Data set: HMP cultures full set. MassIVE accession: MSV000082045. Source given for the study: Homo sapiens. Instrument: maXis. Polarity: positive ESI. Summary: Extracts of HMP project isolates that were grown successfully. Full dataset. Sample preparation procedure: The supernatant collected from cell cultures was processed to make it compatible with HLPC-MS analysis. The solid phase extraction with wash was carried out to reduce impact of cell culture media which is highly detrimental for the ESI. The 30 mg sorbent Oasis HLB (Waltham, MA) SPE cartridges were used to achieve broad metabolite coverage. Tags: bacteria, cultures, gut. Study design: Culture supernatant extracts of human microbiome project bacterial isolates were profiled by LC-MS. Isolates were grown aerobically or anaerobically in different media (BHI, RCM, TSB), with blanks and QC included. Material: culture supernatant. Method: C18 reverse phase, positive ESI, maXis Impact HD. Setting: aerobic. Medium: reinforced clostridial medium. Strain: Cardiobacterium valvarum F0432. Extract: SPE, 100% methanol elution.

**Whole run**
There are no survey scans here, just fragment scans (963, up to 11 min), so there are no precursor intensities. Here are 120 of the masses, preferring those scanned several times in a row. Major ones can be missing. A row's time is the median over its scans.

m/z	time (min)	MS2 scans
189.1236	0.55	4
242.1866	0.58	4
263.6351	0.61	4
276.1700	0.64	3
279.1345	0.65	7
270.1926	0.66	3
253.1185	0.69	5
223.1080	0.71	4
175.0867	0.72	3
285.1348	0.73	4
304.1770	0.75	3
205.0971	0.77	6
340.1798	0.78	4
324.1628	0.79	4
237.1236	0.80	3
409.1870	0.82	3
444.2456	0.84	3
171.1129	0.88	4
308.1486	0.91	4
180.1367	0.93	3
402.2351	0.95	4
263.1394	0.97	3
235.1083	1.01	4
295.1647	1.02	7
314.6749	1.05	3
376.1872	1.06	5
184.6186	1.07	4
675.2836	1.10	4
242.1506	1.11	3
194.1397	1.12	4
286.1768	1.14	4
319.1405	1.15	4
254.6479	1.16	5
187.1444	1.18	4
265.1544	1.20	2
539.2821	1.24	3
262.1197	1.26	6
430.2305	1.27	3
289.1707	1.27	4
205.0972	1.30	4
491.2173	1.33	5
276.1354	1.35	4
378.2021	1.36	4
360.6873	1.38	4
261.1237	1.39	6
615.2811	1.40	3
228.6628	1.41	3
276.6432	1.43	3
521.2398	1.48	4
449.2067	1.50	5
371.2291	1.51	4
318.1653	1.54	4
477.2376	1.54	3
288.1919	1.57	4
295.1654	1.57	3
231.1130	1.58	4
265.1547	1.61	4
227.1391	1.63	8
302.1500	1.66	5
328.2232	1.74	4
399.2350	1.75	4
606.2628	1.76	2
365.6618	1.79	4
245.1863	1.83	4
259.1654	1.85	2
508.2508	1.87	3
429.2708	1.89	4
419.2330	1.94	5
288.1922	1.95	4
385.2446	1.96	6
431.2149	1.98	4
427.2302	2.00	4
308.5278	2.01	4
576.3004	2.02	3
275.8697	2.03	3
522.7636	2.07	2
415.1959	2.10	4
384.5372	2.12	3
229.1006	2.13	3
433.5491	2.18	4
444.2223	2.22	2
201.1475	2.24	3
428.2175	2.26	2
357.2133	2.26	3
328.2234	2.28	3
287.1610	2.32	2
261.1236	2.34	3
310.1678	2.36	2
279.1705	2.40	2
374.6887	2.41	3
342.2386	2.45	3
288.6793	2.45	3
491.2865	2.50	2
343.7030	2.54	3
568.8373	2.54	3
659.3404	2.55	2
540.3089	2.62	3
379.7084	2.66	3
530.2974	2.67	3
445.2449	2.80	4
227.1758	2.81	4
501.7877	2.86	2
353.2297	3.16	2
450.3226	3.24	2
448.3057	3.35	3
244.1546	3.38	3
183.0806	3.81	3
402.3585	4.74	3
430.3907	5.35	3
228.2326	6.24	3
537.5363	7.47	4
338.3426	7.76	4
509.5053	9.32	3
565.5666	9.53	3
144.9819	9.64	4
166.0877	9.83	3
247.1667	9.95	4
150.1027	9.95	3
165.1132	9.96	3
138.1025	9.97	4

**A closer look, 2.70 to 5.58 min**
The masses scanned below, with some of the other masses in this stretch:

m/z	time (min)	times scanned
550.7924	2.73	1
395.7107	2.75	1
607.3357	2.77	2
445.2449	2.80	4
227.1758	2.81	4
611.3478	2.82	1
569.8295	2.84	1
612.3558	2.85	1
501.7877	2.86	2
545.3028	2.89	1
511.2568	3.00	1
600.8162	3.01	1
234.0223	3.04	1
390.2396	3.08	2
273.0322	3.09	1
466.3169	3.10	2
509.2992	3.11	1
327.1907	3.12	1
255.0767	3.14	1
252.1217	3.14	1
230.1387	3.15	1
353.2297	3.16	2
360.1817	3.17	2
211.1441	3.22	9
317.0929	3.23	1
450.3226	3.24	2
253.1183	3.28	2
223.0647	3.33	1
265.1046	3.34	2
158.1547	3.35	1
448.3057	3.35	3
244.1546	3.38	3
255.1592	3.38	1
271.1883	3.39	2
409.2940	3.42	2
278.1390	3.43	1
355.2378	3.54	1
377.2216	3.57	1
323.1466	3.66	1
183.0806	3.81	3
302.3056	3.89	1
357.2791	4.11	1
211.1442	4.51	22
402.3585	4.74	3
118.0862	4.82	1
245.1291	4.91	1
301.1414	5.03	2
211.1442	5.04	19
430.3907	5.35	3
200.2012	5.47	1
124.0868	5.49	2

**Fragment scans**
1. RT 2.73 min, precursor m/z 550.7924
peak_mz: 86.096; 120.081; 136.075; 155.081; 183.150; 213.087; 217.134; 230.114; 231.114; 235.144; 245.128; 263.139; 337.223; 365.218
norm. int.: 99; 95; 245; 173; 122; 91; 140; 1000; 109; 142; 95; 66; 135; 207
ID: Fragments with one fitting formula: 86.096 C5H12N+.

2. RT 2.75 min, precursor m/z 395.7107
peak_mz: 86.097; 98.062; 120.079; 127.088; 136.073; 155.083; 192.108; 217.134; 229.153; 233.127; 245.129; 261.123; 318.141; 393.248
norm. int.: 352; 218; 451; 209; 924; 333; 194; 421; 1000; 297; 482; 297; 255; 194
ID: Fragments with one fitting formula: 86.097 C5H12N+. Commonly read as 86.097 (leucine or isoleucine immonium), though other structures fit.

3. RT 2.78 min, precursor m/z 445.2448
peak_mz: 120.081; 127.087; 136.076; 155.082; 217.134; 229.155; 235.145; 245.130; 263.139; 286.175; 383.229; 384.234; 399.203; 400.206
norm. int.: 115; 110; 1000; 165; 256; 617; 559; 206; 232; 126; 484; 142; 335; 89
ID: Ranked ion formulas (unconfirmed): C23H33N4O5+ 0.13. Losses from the precursor: C2H6O to 399.203.

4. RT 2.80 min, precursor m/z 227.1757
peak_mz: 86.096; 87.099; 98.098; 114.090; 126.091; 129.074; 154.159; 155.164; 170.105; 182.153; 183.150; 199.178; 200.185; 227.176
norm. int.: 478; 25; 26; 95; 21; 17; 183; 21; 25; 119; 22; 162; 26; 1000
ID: Ion C12H23N2O2+, likely [M+H]+ of C12H22N2O2; structure open. Likely class: Carboxylic acids and derivatives.
Chance of each structure for C12H22N2O2 [M+H]+: Cyclo(L-leucyl-leucyl), CC(C)CC1NC(=O)C(CC(C)C)NC1=O, p=51% | Cyclo-(Leu-Ile), CCC(C)C1N=C(O)C(CC(C)C)N=C1O, p=4% | other, p=45%
Annotated peaks: 227.176 precursor | 183.150 C10H19N2O+ (loss of C2H4O) | 182.153 C11H20NO+ (loss of CH3NO) | 154.159 C10H20N+ (loss of C2H3NO2) | 126.091 C7H12NO+ (loss of C5H11NO) | 114.090 C6H12NO+ (loss of C6H11NO) | 86.096 C5H12N+ (loss of C7H11NO2)

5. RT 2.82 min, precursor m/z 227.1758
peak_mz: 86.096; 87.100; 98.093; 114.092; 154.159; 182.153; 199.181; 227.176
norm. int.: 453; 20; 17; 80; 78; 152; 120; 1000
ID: [M+H]+ of C12H22N2O2; a weak lead is Cyclo(L-leucyl-leucyl), CC(C)CC1NC(=O)C(CC(C)C)NC1=O or something close to it. Likely class: Carboxylic acids and derivatives.
Annotated peaks: 227.176 precursor | 199.181 C11H23N2O+ (loss of CO) | 182.153 C11H20NO+ (loss of CH3NO) | 154.159 C10H20N+ (loss of C2H3NO2) | 114.092 C6H12NO+ (loss of C6H11NO) | 86.096 C5H12N+ (loss of C7H11NO2)

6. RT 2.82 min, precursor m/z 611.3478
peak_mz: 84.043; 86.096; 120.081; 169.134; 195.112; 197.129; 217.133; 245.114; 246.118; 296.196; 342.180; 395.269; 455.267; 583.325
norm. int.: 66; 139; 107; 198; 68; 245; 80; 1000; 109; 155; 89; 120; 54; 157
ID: Fragments with one fitting formula: 86.096 C5H12N+.

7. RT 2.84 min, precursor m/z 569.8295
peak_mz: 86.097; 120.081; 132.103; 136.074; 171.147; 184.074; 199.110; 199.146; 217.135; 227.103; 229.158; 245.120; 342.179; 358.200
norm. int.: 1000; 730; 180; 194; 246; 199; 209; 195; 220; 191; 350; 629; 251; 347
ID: Fragments with one fitting formula: 132.103 C6H14NO2+, 86.097 C5H12N+.

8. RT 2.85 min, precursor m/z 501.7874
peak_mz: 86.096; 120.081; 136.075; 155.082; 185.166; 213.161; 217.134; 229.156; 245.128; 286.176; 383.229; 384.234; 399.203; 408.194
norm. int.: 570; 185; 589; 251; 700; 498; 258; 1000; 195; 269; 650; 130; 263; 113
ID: Fragments with one fitting formula: 86.096 C5H12N+. Commonly read as 86.096 (leucine or isoleucine immonium), though other structures fit.

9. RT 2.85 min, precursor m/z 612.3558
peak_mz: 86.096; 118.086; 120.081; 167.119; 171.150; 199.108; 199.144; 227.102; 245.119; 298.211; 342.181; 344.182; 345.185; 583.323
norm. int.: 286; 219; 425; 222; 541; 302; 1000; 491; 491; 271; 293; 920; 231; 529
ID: Fragments with one fitting formula: 171.150 C9H19N2O+, 167.119 C9H15N2O+, 118.086 C5H12NO2+, 86.096 C5H12N+. Commonly read as 86.096 (leucine or isoleucine immonium), though other structures fit.

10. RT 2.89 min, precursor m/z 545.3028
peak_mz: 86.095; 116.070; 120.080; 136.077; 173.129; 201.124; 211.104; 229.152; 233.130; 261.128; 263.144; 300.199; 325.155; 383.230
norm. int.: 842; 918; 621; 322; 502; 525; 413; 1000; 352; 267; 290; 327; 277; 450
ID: Fragments with one fitting formula: 116.070 C5H10NO2+, 86.095 C5H12N+. Commonly read as 86.095 (leucine or isoleucine immonium), though other structures fit.

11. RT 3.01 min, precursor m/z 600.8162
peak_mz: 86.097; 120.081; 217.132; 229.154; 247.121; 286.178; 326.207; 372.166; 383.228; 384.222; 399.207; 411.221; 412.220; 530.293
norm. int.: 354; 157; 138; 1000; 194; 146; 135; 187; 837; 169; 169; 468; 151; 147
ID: Fragments with one fitting formula: 86.097 C5H12N+. Commonly read as 86.097 (leucine or isoleucine immonium), though other structures fit.

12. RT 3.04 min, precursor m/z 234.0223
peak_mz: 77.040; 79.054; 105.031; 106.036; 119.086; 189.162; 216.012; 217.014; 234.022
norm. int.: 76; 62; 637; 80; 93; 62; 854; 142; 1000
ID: Best ion formula, uncertain: C11H8NO3S+. The call may need more than this one scan.

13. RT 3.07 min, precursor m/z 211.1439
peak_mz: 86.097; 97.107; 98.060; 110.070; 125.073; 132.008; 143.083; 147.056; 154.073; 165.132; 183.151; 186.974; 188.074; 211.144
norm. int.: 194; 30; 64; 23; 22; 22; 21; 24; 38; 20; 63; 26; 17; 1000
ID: Ion C11H19N2O2+, likely [M+H]+ of C11H18N2O2; structure open.
Chance of each structure for C11H18N2O2 [M+H]+: Cyclo(proline-leucine), CC(C)CC1NC(=O)C2CCCN2C1=O, p=13% | other, p=87%
Annotated peaks: 211.144 precursor | 154.073 C7H10N2O2+• | 98.060 C5H8NO+ (loss of C6H11NO) | 86.097 C5H12N+ (loss of C6H7NO2)

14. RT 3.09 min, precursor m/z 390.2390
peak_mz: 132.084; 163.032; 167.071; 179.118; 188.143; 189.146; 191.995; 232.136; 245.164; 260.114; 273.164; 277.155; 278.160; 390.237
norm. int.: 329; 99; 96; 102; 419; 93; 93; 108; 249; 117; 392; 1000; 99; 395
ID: Best ion formula, uncertain: C21H32N3O4+. This scan alone may not settle the call.
Annotated peaks: 390.237 precursor | 277.155 C15H21N2O3+ (loss of C6H11NO) | 260.114 C14H16N2O3+• | 245.164 C15H21N2O+ (loss of C6H11NO3) | 188.143 C13H18N+ | 179.118 C10H15N2O+ | 167.071 C9H11O3+

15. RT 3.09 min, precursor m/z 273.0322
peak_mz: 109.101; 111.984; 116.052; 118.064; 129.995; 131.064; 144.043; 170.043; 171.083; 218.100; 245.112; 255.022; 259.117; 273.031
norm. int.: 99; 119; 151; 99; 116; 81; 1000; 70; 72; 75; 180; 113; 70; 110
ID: Ion C13H9N2O3S+, likely [M+H]+ of C13H8N2O3S; structure open. Much of the strong signal is not assigned to this ion.

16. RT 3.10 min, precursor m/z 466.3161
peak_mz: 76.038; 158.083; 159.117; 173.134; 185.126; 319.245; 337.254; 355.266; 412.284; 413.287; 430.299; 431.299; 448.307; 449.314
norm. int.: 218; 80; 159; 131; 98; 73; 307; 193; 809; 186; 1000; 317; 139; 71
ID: The ion is C26H44NO6+.

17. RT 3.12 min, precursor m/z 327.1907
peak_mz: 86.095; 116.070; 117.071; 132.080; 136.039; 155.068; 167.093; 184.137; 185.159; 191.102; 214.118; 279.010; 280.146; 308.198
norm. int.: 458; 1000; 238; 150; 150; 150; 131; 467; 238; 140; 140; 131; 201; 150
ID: Best ion formula, uncertain: C16H27N2O5+. This scan alone may not settle the call.

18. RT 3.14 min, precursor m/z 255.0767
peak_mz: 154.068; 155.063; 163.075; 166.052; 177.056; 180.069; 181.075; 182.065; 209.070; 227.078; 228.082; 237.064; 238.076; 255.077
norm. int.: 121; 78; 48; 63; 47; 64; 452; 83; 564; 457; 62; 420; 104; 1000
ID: Ion C14H11N2O3+, likely [M+H]+ of C14H10N2O3; structure open. This scan alone may not settle the call.
Annotated peaks: 255.077 precursor | 237.064 C14H9N2O2+ (loss of H2O) | 209.070 C13H9N2O+ (loss of CH2O2) | 181.075 C12H9N2+ (loss of C2H2O3) | 180.069 C12H8N2+• | 177.056 C10H9O3+ (loss of C4H2N2) | 166.052 C11H6N2+•

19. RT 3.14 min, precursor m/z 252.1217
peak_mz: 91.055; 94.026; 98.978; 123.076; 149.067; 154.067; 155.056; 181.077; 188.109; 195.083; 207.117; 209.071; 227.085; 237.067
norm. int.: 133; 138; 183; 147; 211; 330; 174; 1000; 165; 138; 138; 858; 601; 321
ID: Best ion formula, uncertain: C11H19NNaO4+. This ion alone may not settle the call. Much of the strong signal is not assigned to this ion.

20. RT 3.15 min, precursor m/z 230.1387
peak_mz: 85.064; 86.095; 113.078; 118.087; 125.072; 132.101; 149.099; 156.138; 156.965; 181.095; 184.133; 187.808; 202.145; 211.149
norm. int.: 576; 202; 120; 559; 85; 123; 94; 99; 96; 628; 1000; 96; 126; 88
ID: Ion C11H20NO4+, likely [M+H]+ of C11H19NO4; structure open. Likely class: Carboxylic acids and derivatives.
Annotated peaks: 202.145 C10H20NO3+ (loss of CO) | 184.133 C10H18NO2+ (loss of CH2O2) | 156.138 C9H18NO+ (loss of C2H2O3) | 132.101 C6H14NO2+ (loss of C5H6O2) | 118.087 C5H12NO2+ (loss of C6H8O2) | 86.095 C5H12N+ (loss of C6H8O4) | 85.064 C5H9O+ (loss of C6H11NO3)

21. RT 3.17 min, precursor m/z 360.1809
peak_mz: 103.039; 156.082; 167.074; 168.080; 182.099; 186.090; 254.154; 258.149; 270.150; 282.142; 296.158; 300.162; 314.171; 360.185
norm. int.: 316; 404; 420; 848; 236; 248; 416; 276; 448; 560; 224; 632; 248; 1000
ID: Fragments with one fitting formula: 156.082 C11H10N+, 103.039 C4H7O3+.

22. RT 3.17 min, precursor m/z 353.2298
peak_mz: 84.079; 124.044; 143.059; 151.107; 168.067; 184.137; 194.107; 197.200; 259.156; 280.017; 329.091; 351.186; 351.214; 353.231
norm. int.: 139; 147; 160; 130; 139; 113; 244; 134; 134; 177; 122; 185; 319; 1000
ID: Fragments with one fitting formula: 151.107 C5H15N2O3+.

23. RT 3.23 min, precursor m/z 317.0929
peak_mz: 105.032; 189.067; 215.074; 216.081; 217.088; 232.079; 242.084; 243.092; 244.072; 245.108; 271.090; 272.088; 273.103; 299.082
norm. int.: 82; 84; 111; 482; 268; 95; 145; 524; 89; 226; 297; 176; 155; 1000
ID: Losses from the precursor: H2O to 299.082, CO2 to 273.103, C2H2O3 to 243.092.

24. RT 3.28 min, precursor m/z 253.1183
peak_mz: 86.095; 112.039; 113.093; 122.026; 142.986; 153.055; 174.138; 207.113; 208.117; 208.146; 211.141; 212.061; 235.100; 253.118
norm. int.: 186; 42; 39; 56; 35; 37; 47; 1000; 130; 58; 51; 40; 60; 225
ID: Ion C12H17N2O4+, likely [M+H]+ of C12H16N2O4; structure open. This scan alone may not settle the call.
Annotated peaks: 253.118 precursor | 207.113 C11H15N2O2+ (loss of CH2O2) | 112.039 C5H6NO2+ (loss of C7H11NO2)

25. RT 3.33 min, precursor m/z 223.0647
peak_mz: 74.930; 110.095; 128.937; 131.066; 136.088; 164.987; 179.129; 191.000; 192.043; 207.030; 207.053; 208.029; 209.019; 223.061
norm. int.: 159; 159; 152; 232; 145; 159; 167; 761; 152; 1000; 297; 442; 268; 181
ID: Likely siloxane background ion. This scan alone may not settle the call.

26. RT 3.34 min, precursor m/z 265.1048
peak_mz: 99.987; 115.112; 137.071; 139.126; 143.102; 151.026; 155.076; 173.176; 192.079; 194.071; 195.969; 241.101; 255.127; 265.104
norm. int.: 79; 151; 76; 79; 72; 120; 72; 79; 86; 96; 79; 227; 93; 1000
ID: Fragments with one fitting formula: 115.112 C7H15O+.

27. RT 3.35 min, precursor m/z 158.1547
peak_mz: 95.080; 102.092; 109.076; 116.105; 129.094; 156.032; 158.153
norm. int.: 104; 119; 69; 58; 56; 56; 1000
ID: The ion is C9H20NO+. This scan alone may not settle the call.

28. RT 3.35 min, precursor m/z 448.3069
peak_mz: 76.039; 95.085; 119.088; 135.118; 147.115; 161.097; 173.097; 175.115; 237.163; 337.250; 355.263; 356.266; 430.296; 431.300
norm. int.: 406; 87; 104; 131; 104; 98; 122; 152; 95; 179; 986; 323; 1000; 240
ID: Ion C26H42NO5+, likely [M+H]+ of C26H41NO5; structure open. Likely class: Steroids and steroid derivatives.
Chance of each structure for C26H41NO5 [M+H]+: 7-oxo-glycolithocholate, CC(CCC(=O)NCC(=O)O)C1CCC2C3C(=O)CC4CC(O)CCC4(C)C3CCC12C, p=13% | CC(CCC(=O)NCC(=O)O)C1CCC2C3CC(=O)C4CC(O)CCC4(C)C3CCC12C (in silico), p=4% | other, p=83%
Annotated peaks: 430.296 C26H40NO4+ (loss of H2O) | 355.263 C24H35O2+ (loss of C2H7NO3) | 337.250 C24H33O+ | 237.163 C18H21+ | 135.118 C10H15+ | 95.085 C7H11+ | 76.039 C2H6NO2+

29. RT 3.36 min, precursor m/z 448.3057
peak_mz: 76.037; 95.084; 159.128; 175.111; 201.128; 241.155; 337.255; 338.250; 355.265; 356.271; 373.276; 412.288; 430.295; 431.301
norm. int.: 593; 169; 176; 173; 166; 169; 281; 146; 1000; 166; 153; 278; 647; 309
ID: The ion is C26H42NO5+. Likely class: Steroids and steroid derivatives.
Annotated peaks: 431.301 C26H41NO4+• | 430.295 C26H40NO4+ (loss of H2O) | 373.276 C24H37O3+ (loss of C2H5NO2) | 355.265 C24H35O2+ (loss of C2H7NO3) | 338.250 C23H32NO+ | 337.255 C24H33O+ | 201.128 C14H17O+ | 175.111 C12H15O+ | 95.084 C7H11+

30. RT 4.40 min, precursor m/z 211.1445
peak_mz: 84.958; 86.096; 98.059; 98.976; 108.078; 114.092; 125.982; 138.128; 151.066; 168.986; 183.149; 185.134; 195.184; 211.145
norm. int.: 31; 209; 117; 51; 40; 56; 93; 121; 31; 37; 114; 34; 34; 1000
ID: The ion is C11H19N2O2+.
Chance of each structure for C11H18N2O2 [M+H]+: Cyclo(proline-leucine), CC(C)CC1NC(=O)C2CCCN2C1=O, p=14% | CCCCC1NC(=O)C2CCCN2C1=O, p=6% | other, p=80%
Annotated peaks: 211.145 precursor | 183.149 C10H19N2O+ (loss of CO) | 138.128 C9H16N+ (loss of C2H3NO2) | 114.092 C6H12NO+ (loss of C5H7NO) | 98.059 C5H8NO+ (loss of C6H11NO) | 86.096 C5H12N+ (loss of C6H7NO2)

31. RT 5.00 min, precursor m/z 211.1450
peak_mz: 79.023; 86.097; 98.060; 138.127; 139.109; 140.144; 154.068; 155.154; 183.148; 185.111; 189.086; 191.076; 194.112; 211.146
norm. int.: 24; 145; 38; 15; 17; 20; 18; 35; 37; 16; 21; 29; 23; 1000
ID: The ion is C11H19N2O2+.
Chance of each structure for C11H18N2O2 [M+H]+: CCCCC1NC(=O)C2CCCN2C1=O, p=17% | Cyclo(proline-leucine), CC(C)CC1NC(=O)C2CCCN2C1=O, p=9% | other, p=74%
Annotated peaks: 211.146 precursor | 183.148 C10H19N2O+ (loss of CO) | 155.154 C9H19N2+ (loss of C2O2) | 140.144 C9H18N+ (loss of C2HNO2) | 138.127 C9H16N+ (loss of C2H3NO2) | 98.060 C5H8NO+ (loss of C6H11NO) | 86.097 C5H12N+ (loss of C6H7NO2)

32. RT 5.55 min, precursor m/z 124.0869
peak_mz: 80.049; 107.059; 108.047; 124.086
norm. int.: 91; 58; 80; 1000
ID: Ion C6H10N3+, likely [M+H]+ of C6H9N3; structure open.
Chance of each structure for C6H9N3 [M+H]+: 2-amino-4,6-dimethylpyrimidine, Cc1cc(C)nc(N)n1, p=10% | benzene-1,3,5-triamine, Nc1cc(N)cc(N)c1, p=8% | 2,5-dimethylpyrimidin-4-amine, Cc1ncc(C)c(N)n1, p=3% | other, p=79%
Annotated peaks: 124.086 precursor | 107.059 C6H7N2+ (loss of NH3) | 80.049 C5H6N+ (loss of CH4N2)

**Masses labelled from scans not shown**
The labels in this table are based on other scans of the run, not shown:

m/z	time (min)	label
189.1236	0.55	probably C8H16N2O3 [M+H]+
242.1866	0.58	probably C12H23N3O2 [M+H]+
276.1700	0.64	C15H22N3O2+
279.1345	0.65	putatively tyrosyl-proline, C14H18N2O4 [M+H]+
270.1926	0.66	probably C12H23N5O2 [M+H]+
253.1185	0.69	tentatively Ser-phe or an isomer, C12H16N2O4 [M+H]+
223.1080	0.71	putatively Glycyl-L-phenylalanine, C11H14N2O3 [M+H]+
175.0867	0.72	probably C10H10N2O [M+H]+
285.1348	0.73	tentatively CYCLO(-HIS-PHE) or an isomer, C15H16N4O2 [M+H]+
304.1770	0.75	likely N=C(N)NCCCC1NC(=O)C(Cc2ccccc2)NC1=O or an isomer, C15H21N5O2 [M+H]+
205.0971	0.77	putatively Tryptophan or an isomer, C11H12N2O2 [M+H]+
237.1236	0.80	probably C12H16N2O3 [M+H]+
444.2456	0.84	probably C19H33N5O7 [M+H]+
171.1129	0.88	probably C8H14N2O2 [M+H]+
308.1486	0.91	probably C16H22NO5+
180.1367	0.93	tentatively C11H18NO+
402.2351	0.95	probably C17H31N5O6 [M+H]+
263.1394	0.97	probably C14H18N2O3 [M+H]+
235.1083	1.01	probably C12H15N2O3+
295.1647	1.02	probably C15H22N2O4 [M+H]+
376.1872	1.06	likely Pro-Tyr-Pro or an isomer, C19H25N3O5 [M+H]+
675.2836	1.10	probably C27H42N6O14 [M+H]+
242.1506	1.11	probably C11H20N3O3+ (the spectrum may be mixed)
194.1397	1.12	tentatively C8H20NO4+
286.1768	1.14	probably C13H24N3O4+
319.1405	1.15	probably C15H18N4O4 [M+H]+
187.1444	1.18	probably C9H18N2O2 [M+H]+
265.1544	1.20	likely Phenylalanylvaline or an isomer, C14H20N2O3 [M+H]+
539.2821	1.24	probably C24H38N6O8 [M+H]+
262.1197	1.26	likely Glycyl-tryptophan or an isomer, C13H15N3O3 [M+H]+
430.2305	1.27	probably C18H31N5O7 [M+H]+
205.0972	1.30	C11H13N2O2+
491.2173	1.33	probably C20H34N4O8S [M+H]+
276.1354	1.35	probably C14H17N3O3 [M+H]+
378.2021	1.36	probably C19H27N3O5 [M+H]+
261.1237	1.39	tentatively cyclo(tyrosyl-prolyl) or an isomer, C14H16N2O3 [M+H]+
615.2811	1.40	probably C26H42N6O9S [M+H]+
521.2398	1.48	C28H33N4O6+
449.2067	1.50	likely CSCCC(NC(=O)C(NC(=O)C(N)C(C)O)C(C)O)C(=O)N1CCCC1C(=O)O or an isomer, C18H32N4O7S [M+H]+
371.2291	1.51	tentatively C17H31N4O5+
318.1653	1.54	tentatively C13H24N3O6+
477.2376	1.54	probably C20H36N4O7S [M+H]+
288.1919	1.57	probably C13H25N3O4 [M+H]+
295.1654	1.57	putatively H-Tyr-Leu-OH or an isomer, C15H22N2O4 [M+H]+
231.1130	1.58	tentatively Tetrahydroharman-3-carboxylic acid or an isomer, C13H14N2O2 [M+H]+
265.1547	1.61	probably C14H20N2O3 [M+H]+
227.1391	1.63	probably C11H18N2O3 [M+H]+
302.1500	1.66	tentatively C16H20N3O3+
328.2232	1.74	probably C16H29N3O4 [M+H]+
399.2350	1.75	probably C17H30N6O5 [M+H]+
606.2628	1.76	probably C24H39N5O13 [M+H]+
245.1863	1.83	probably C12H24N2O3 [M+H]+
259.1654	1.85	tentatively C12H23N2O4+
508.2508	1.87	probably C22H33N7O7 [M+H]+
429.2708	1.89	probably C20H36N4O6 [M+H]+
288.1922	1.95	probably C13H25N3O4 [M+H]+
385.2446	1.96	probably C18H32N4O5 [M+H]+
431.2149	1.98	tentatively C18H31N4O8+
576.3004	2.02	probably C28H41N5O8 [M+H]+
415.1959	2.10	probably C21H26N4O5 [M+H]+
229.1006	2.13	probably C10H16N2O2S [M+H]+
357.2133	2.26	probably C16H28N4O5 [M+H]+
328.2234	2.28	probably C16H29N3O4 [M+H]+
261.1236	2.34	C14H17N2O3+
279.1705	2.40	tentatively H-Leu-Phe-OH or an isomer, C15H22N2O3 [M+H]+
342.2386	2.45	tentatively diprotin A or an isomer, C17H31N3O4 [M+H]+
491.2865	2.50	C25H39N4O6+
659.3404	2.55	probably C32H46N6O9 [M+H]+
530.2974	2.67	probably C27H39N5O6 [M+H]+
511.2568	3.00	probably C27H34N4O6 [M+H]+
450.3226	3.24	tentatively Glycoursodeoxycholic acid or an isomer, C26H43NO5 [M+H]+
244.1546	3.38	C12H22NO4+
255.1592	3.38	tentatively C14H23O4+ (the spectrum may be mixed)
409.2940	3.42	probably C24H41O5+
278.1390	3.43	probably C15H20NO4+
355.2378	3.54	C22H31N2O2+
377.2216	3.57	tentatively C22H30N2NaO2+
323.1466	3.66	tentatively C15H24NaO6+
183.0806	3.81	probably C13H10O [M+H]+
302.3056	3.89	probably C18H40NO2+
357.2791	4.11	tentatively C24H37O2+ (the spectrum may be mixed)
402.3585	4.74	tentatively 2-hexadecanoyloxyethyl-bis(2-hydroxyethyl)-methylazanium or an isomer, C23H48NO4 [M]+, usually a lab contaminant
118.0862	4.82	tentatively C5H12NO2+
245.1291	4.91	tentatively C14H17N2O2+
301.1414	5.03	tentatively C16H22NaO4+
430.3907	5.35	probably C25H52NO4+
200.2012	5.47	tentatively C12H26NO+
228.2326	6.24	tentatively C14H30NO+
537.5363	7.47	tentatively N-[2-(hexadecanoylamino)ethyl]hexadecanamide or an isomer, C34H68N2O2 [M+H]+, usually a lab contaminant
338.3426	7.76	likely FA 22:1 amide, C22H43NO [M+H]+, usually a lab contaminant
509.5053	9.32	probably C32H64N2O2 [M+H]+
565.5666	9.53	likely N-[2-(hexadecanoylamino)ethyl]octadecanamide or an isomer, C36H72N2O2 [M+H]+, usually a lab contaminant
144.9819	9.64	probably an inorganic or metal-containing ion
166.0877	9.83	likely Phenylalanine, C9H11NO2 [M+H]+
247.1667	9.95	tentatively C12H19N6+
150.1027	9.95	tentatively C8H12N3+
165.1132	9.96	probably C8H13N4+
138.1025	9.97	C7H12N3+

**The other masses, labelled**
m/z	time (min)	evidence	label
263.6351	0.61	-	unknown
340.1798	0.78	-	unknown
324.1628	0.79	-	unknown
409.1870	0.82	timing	probably [2M+H]+ of the molecule that gives 205.0971 (putatively Tryptophan or an isomer)
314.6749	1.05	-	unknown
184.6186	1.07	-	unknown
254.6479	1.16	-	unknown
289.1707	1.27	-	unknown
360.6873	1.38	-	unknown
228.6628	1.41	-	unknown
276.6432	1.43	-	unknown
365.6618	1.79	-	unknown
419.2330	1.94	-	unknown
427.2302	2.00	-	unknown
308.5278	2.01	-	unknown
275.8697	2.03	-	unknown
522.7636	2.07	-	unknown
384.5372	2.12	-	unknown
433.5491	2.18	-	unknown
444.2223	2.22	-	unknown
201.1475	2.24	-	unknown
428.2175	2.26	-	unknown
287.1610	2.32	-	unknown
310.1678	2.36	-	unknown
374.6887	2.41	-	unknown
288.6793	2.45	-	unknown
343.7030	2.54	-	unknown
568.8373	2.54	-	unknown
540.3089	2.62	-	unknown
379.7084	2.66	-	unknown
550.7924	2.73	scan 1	unknown
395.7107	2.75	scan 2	unknown
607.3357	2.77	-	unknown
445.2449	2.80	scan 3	unknown
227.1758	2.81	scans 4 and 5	tentatively Cyclo(L-leucyl-leucyl) or an isomer, C12H22N2O2 [M+H]+
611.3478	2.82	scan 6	unknown
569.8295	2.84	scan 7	unknown
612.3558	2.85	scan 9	unknown
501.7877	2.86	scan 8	unknown
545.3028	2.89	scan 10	unknown
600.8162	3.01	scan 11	unknown
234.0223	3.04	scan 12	tentatively C11H8NO3S+
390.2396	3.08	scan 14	tentatively C21H32N3O4+
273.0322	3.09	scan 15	probably C13H8N2O3S [M+H]+ (the spectrum may be mixed)
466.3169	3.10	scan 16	probably C26H44NO6+
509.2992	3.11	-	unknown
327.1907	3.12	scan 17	tentatively C16H27N2O5+
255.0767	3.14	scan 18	probably C14H10N2O3 [M+H]+
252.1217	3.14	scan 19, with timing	probably [M+Na]+ of the molecule that gives 230.1387 (C11H19NO4)
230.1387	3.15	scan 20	probably C11H19NO4 [M+H]+
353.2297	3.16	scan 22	unknown
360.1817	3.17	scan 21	unknown
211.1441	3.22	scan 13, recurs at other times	probably C11H18N2O2 [M+H]+ (perhaps background, or a peak's tail)
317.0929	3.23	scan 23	unknown
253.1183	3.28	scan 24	probably C12H16N2O4 [M+H]+
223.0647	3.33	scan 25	probably a siloxane background ion
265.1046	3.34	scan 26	unknown
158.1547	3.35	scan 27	probably C9H20NO+
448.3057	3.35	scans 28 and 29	probably C26H41NO5 [M+H]+
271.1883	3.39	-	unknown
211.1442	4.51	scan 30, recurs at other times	C11H19N2O2+ (perhaps background, or a peak's tail)
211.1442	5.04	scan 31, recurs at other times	C11H19N2O2+ (perhaps background, or a peak's tail)
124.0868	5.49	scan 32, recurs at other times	probably C6H9N3 [M+H]+ (perhaps background, or a peak's tail)

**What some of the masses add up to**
- At 0.77 min, 2 masses probably come from one molecule, putatively Tryptophan or an isomer (C11H12N2O2): 205.0971 [M+H]+ and 409.1870 [2M+H]+.
- At 3.15 min, 2 masses probably come from one molecule, C11H19NO4: 230.1387 [M+H]+ and 252.1217 [M+Na]+.